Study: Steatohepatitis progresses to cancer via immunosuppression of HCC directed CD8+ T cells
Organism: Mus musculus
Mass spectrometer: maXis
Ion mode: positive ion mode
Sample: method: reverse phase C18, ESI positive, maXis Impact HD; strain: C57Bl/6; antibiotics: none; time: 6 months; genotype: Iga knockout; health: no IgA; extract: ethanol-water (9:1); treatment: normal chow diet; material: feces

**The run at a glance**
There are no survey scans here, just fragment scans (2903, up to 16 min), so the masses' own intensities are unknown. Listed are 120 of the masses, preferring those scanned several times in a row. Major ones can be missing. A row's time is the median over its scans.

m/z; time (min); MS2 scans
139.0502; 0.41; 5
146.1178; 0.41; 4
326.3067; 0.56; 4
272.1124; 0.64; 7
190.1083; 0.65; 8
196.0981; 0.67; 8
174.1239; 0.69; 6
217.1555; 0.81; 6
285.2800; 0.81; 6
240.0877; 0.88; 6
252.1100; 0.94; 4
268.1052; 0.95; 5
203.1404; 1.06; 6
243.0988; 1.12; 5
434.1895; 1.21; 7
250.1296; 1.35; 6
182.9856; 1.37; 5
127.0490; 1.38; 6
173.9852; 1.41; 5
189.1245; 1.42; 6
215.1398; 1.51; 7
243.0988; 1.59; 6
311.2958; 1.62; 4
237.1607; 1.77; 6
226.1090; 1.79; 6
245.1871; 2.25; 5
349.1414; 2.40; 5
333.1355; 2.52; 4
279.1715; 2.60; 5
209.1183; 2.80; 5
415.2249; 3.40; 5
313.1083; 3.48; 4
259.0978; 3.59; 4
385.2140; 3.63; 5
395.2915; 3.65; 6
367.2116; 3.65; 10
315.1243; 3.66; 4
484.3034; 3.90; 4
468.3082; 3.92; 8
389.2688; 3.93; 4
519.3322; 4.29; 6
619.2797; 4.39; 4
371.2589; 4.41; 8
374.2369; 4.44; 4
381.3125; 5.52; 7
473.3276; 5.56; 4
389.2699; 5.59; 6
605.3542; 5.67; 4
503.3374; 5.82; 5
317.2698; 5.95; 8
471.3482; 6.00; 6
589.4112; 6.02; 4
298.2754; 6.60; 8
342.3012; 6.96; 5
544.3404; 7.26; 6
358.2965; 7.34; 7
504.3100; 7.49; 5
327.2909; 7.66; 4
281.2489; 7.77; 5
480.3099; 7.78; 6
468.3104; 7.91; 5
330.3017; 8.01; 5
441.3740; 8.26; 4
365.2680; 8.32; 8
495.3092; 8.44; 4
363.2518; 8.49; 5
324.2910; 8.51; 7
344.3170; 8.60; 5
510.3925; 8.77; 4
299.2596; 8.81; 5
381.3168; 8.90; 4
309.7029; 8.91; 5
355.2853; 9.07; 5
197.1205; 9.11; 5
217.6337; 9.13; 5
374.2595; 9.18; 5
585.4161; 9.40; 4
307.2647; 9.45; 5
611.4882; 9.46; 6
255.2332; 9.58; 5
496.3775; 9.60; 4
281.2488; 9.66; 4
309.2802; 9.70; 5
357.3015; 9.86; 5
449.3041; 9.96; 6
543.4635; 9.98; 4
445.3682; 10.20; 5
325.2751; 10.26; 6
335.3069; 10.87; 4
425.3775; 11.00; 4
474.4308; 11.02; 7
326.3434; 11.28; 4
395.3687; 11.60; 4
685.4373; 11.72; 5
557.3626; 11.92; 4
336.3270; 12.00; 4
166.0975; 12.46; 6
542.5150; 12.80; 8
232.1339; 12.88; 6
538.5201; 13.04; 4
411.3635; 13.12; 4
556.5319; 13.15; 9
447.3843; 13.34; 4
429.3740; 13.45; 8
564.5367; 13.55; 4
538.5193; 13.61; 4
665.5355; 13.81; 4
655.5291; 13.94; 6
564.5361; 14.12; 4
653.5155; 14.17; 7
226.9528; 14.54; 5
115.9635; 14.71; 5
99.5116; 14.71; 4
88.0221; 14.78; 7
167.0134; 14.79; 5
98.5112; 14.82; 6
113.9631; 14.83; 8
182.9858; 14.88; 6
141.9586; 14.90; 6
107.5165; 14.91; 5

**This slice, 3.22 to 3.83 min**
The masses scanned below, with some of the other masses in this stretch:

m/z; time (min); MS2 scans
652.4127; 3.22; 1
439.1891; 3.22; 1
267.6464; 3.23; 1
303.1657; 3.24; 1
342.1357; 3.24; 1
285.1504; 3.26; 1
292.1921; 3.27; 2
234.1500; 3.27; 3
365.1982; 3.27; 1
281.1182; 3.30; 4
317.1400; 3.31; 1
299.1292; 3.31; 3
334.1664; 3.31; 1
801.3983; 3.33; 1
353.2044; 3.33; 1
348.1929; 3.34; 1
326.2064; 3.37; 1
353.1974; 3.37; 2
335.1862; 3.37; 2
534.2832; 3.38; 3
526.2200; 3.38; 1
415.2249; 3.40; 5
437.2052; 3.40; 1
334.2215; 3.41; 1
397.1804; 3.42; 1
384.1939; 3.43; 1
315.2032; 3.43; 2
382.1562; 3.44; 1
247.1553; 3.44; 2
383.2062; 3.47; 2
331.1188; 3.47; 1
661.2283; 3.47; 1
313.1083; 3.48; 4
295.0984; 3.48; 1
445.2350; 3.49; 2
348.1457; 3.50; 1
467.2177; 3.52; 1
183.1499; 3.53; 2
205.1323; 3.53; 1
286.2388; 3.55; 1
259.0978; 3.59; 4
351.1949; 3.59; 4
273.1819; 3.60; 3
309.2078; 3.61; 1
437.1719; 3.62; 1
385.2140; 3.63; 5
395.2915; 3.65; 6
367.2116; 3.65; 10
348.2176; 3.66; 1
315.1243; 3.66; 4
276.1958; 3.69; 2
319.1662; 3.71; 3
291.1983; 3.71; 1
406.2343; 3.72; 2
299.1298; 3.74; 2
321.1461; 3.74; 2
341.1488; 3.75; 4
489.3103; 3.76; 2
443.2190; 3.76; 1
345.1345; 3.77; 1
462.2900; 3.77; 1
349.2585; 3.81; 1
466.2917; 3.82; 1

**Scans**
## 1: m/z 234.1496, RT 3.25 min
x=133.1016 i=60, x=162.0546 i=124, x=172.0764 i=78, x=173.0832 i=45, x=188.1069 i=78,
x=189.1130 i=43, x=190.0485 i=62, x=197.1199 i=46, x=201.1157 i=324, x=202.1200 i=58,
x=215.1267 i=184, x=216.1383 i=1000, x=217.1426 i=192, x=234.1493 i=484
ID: Precursor loses H2O to 216.1383. The ion is C14H20NO2+. A better scan would help confirm this. (p = 0.98)

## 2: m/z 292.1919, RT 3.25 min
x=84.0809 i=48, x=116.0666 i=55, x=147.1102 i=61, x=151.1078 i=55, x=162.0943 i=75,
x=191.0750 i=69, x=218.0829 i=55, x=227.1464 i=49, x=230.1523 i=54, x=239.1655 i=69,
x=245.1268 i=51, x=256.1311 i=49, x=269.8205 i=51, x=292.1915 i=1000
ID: Tentative composition C17H26NO3+.

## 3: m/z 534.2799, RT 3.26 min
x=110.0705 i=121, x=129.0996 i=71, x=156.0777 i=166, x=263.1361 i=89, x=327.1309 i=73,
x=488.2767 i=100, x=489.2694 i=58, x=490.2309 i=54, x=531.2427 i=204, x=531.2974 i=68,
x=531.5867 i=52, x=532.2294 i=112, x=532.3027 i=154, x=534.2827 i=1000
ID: Fragments with one fitting formula: 110.0705 C5H8N3+.

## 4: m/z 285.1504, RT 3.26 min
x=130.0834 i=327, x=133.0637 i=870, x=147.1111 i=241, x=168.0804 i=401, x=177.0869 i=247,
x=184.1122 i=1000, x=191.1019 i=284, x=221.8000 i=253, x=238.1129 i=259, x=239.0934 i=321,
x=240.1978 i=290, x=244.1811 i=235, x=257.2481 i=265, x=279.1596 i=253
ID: Tentative composition C18H21O3+. A better scan would help confirm this.

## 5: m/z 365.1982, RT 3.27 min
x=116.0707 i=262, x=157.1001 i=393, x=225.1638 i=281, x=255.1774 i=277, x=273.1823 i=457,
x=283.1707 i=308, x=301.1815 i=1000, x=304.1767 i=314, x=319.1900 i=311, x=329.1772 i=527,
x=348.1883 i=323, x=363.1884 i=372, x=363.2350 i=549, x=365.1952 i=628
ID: Precursor loses CH2O2 to 319.1900, CH2O2 + H2O to 301.1815. Tentative composition C20H29O6+. A better scan would help confirm this.

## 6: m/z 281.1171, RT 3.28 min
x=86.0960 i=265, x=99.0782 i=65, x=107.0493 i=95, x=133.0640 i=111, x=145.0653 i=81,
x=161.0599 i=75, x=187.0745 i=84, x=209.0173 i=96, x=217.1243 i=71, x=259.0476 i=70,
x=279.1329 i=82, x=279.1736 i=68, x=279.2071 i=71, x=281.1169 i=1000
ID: Fragments with one fitting formula: 107.0493 C7H7O+, 86.0960 C5H12N+.

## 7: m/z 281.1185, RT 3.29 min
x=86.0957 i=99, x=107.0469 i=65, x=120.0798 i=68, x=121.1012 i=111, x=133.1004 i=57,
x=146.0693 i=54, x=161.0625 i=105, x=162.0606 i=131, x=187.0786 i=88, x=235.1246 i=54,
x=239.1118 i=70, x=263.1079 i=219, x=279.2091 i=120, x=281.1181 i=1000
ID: Fragments with one fitting formula: 133.1004 C10H13+.

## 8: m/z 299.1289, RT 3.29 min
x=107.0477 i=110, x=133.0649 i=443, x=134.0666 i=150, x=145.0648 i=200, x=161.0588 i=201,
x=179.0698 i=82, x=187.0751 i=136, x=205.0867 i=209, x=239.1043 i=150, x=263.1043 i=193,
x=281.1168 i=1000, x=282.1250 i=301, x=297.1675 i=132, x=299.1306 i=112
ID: Precursor loses H2O to 281.1168. Peaks explained: 281.1168 C18H17O3+, 161.0588 C10H9O2+, 145.0648 C10H9O+, 133.0649 C9H9O+. Tentatively Enterolactone, O=C1OCC(Cc2cccc(O)c2)C1Cc1cccc(O)c1 (C18H18O4, [M+H]+). (p = 0.56).
Possible structures for C18H18O4 [M+H]+ (probability):
  Enterolactone, O=C1OCC(Cc2cccc(O)c2)C1Cc1cccc(O)c1 (0.56)
  O=C(O)CCc1ccc2c(c1)CCC(c1ccc(O)cc1)O2 (in silico) (0.03)
  none of these (0.41)

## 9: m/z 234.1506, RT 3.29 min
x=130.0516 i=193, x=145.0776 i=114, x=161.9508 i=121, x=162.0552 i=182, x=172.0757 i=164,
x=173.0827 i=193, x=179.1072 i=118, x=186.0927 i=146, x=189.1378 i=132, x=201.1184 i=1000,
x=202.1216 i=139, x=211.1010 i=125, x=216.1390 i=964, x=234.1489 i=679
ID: Precursor loses H2O to 216.1390. Tentative composition C14H20NO2+.

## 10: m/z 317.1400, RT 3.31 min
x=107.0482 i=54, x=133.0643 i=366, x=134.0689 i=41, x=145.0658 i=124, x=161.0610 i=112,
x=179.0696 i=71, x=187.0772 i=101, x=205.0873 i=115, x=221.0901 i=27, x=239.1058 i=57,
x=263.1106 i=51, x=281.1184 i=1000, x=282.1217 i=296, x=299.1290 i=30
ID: Precursor loses 2 H2O to 281.1184. The ion is C18H21O5+. A better scan would help confirm this.

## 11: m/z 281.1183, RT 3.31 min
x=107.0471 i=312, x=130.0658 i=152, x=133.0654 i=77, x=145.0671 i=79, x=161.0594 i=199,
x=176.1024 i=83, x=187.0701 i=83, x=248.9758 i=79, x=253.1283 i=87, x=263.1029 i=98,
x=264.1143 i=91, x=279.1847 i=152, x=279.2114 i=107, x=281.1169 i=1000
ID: Tentative composition C18H17O3+.

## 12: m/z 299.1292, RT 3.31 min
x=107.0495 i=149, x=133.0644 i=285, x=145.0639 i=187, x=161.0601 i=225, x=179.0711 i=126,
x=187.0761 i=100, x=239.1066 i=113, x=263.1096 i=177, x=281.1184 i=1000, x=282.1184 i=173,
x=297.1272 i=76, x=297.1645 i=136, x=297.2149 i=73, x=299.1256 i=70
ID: Precursor loses H2O to 281.1184, C2H4O2 to 239.1066. The ion is C18H19O4+. A better scan would help confirm this.

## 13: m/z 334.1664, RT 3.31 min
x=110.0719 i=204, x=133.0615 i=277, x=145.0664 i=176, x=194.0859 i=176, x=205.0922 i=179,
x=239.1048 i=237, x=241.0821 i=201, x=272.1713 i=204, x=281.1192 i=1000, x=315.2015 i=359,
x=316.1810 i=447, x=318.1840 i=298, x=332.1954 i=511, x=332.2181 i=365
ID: The ion is C18H24NO5+. A better scan would help confirm this. Some main peaks are unassigned, so the spectrum may be mixed.

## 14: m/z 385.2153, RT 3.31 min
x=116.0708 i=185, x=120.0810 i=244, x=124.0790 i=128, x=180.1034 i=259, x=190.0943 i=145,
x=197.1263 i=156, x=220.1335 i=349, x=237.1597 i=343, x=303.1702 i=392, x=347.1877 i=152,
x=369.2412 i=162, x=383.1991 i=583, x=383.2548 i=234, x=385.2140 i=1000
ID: Fragments with one fitting formula: 120.0810 C8H10N+, 116.0708 C5H10NO2+.

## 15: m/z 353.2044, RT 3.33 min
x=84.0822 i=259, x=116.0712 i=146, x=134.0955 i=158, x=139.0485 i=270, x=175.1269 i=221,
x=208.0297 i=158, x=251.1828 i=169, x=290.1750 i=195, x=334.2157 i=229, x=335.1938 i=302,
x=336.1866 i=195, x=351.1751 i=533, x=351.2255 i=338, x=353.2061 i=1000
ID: Fragments with one fitting formula: 134.0955 C9H12N+.

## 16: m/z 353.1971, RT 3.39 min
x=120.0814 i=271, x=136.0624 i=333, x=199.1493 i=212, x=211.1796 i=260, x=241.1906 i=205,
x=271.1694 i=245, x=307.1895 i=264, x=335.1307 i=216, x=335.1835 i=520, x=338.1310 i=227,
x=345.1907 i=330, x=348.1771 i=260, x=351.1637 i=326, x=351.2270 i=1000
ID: Precursor loses CH2O2 to 307.1895.

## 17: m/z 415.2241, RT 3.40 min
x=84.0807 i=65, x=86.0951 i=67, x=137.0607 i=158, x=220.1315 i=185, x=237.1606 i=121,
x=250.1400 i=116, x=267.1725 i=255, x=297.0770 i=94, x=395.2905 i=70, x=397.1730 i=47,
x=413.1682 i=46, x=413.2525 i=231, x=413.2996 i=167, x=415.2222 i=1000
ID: Tentative composition C23H31N2O5+.

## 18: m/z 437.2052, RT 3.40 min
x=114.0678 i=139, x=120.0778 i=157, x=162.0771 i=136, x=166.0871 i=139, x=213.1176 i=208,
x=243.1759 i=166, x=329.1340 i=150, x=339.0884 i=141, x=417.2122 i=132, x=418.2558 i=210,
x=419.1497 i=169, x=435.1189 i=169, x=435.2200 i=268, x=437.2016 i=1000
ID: Tentative composition C23H30N2NaO5+. Another ion of the same compound would help confirm this.

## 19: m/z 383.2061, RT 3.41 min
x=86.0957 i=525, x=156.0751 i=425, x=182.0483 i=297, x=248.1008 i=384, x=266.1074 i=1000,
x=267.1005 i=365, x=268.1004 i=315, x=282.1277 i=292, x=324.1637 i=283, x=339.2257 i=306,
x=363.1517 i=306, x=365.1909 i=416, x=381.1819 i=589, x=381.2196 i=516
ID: Fragments with one fitting formula: 86.0957 C5H12N+.

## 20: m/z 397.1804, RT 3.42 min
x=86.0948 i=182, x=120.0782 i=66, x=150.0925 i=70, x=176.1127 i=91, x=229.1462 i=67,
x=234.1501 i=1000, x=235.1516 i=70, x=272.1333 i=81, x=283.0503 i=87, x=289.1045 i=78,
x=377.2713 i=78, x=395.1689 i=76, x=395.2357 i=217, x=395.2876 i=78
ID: Tentative composition C19H29N2O5S+. A better scan would help confirm this.

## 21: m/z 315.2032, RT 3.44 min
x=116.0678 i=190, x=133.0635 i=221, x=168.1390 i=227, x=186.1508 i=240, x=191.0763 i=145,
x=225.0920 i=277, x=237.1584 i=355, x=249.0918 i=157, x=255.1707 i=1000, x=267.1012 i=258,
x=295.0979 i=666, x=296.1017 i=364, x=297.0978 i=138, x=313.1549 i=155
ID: No confident match or formula.

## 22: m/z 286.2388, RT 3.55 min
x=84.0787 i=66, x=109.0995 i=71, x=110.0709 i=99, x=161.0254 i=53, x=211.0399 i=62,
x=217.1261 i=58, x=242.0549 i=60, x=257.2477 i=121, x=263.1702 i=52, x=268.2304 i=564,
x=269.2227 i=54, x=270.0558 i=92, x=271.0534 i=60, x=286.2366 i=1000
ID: Tentative composition C16H32NO3+.

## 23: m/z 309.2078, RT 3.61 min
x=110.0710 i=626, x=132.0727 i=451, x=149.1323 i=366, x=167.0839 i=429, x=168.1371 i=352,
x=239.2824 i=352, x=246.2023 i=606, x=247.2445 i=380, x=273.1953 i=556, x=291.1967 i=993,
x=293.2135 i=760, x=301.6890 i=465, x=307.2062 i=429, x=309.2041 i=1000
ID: Precursor loses H2O to 291.1967. Tentative composition C18H29O4+. A better scan would help confirm this. Some main peaks are unassigned, so the spectrum may be mixed.

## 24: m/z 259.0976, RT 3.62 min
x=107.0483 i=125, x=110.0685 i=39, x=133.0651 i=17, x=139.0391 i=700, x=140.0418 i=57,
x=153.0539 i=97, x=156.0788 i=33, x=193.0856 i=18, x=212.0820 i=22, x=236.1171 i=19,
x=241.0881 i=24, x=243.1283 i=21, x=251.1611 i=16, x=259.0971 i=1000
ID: Ion C15H15O4+, likely [M+H]+ of C15H14O4; structure open. A better scan would help confirm this. (p = 0.74).
Possible structures for C15H14O4 [M+H]+ (probability):
  O=C1CCC2=C(C1)OCC(c1ccc(O)cc1)C2=O (0.11)
  Epidistenin, Oc1cc(O)c2c(c1)OC(c1ccccc1)C(O)C2 (0.04)
  none of these (0.85)

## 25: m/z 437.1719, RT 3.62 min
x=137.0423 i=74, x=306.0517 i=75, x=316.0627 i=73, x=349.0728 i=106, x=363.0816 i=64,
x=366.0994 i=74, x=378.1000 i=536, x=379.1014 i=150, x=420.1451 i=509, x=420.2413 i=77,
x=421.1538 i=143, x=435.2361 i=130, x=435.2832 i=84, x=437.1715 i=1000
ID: Tentative composition C24H25N2O6+.

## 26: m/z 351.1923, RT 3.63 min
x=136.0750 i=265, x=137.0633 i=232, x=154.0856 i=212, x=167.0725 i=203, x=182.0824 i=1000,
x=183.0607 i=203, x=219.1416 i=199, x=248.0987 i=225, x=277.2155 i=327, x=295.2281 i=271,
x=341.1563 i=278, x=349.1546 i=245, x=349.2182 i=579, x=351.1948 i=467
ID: Tentative composition C18H27N2O5+. A better scan would help confirm this.

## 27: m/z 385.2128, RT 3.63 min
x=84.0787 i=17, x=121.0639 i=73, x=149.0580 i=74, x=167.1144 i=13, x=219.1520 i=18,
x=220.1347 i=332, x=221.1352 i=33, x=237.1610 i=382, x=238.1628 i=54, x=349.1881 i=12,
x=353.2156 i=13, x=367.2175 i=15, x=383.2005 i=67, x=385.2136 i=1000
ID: The ion is C22H29N2O4+. A better scan would help confirm this.

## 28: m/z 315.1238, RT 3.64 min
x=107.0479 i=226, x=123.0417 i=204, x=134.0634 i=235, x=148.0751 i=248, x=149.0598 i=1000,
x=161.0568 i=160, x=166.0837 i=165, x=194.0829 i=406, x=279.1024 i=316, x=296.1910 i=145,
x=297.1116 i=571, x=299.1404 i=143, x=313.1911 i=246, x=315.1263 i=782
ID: Precursor loses H2O to 297.1116, 2 H2O to 279.1024.

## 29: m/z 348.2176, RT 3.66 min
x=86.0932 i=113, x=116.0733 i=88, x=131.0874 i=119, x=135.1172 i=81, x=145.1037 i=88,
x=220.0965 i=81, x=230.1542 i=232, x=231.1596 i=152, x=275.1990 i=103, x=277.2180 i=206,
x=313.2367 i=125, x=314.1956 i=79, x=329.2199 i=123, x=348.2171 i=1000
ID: Tentative composition C20H30NO4+.

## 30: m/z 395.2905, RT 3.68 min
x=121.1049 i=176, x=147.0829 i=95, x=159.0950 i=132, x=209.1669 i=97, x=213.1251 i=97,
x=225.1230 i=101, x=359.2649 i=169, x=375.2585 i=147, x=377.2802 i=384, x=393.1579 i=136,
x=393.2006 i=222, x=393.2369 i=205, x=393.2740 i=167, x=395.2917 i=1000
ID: Tentative composition C22H39N2O4+. A better scan would help confirm this.

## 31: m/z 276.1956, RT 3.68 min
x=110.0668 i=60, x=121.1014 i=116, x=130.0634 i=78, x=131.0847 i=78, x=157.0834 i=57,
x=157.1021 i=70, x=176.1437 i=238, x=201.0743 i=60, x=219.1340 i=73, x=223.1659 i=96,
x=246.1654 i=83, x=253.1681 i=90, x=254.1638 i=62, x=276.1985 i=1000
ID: Fragments with one fitting formula: 131.0847 C10H11+, 121.1014 C9H13+.

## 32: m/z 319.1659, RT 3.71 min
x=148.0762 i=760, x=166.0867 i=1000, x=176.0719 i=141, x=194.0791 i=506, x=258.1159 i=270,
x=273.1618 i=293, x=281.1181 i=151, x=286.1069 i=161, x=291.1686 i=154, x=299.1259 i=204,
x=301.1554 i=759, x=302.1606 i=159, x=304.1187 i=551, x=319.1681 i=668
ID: Precursor loses CO to 291.1686. Fragments with one fitting formula: 166.0867 C9H12NO2+.

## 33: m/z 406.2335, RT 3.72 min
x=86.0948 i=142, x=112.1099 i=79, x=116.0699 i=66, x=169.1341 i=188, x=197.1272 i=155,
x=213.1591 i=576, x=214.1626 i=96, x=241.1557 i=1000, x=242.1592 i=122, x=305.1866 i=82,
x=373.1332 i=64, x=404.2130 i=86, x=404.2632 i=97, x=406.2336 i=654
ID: Tentative composition C21H32N3O5+. A better scan would help confirm this.

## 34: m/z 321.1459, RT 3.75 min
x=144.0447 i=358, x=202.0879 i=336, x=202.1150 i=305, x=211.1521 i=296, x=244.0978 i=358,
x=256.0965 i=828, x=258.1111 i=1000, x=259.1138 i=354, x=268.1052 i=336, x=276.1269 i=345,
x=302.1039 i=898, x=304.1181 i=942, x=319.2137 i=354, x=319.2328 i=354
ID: Precursor loses NH3 to 304.1181. Tentative composition C16H21N2O5+.

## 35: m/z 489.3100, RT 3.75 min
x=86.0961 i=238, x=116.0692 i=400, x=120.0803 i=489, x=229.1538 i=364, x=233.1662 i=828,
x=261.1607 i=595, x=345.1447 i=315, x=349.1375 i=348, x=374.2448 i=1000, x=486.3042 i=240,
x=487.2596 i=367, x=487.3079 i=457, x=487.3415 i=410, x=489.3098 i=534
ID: Fragments with one fitting formula: 120.0803 C8H10N+, 86.0961 C5H12N+.

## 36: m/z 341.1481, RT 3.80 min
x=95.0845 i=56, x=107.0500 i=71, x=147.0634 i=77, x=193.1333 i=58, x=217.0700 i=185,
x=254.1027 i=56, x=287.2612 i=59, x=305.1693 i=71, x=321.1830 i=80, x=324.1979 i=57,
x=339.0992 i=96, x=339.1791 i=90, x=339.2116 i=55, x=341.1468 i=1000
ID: Tentative composition C17H22N2NaO4+. Another ion of the same compound would help confirm this.

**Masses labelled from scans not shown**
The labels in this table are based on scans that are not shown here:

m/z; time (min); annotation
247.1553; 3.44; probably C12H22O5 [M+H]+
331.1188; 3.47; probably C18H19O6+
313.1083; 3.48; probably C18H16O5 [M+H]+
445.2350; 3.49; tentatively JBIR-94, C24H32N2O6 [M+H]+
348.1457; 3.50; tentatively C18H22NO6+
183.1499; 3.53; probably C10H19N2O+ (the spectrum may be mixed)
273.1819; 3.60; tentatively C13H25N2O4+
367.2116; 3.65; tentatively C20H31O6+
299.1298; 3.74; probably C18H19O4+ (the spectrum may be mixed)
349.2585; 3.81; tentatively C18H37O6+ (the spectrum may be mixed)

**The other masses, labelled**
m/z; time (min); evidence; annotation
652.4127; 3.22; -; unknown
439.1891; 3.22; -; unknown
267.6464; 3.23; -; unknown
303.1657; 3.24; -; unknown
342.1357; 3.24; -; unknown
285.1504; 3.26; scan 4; tentatively C18H21O3+
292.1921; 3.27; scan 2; tentatively C17H26NO3+
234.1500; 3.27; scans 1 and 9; probably C14H20NO2+
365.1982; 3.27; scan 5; tentatively C20H29O6+
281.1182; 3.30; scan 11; tentatively C18H17O3+
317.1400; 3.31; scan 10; probably C18H21O5+
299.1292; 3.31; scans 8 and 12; tentatively Enterolactone, C18H18O4 [M+H]+
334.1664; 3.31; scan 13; probably C18H24NO5+ (the spectrum may be mixed)
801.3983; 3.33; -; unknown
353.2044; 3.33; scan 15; unknown
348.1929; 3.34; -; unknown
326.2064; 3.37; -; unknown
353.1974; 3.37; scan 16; unknown
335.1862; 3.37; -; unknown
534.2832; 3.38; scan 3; unknown
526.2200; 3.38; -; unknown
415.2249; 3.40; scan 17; tentatively C23H31N2O5+
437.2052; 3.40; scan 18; tentatively C23H30N2NaO5+
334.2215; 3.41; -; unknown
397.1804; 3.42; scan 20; tentatively C19H29N2O5S+
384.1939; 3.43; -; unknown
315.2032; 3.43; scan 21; unknown
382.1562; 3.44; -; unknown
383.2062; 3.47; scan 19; unknown
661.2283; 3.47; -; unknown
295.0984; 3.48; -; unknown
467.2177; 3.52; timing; probably [M+Na]+ of the molecule that gives 445.2350 (tentatively JBIR-94)
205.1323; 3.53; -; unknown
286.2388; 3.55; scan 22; tentatively C16H32NO3+
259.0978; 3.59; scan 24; probably C15H14O4 [M+H]+
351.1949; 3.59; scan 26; tentatively C18H27N2O5+
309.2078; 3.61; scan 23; tentatively C18H29O4+ (the spectrum may be mixed)
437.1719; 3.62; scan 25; tentatively C24H25N2O6+
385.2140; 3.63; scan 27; probably C22H29N2O4+
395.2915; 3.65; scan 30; tentatively C22H39N2O4+
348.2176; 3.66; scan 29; tentatively C20H30NO4+
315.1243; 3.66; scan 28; unknown
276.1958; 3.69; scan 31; unknown
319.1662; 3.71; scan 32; unknown
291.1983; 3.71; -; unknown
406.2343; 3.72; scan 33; tentatively C21H32N3O5+
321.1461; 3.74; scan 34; tentatively C16H21N2O5+
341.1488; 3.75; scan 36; tentatively C17H22N2NaO4+
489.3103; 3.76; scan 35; unknown
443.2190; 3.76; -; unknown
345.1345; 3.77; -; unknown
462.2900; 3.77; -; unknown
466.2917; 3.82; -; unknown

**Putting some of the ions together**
- At 3.49 min, 2 masses probably come from one molecule, tentatively JBIR-94 (C24H32N2O6): 445.2350 [M+H]+ and 467.2177 [M+Na]+.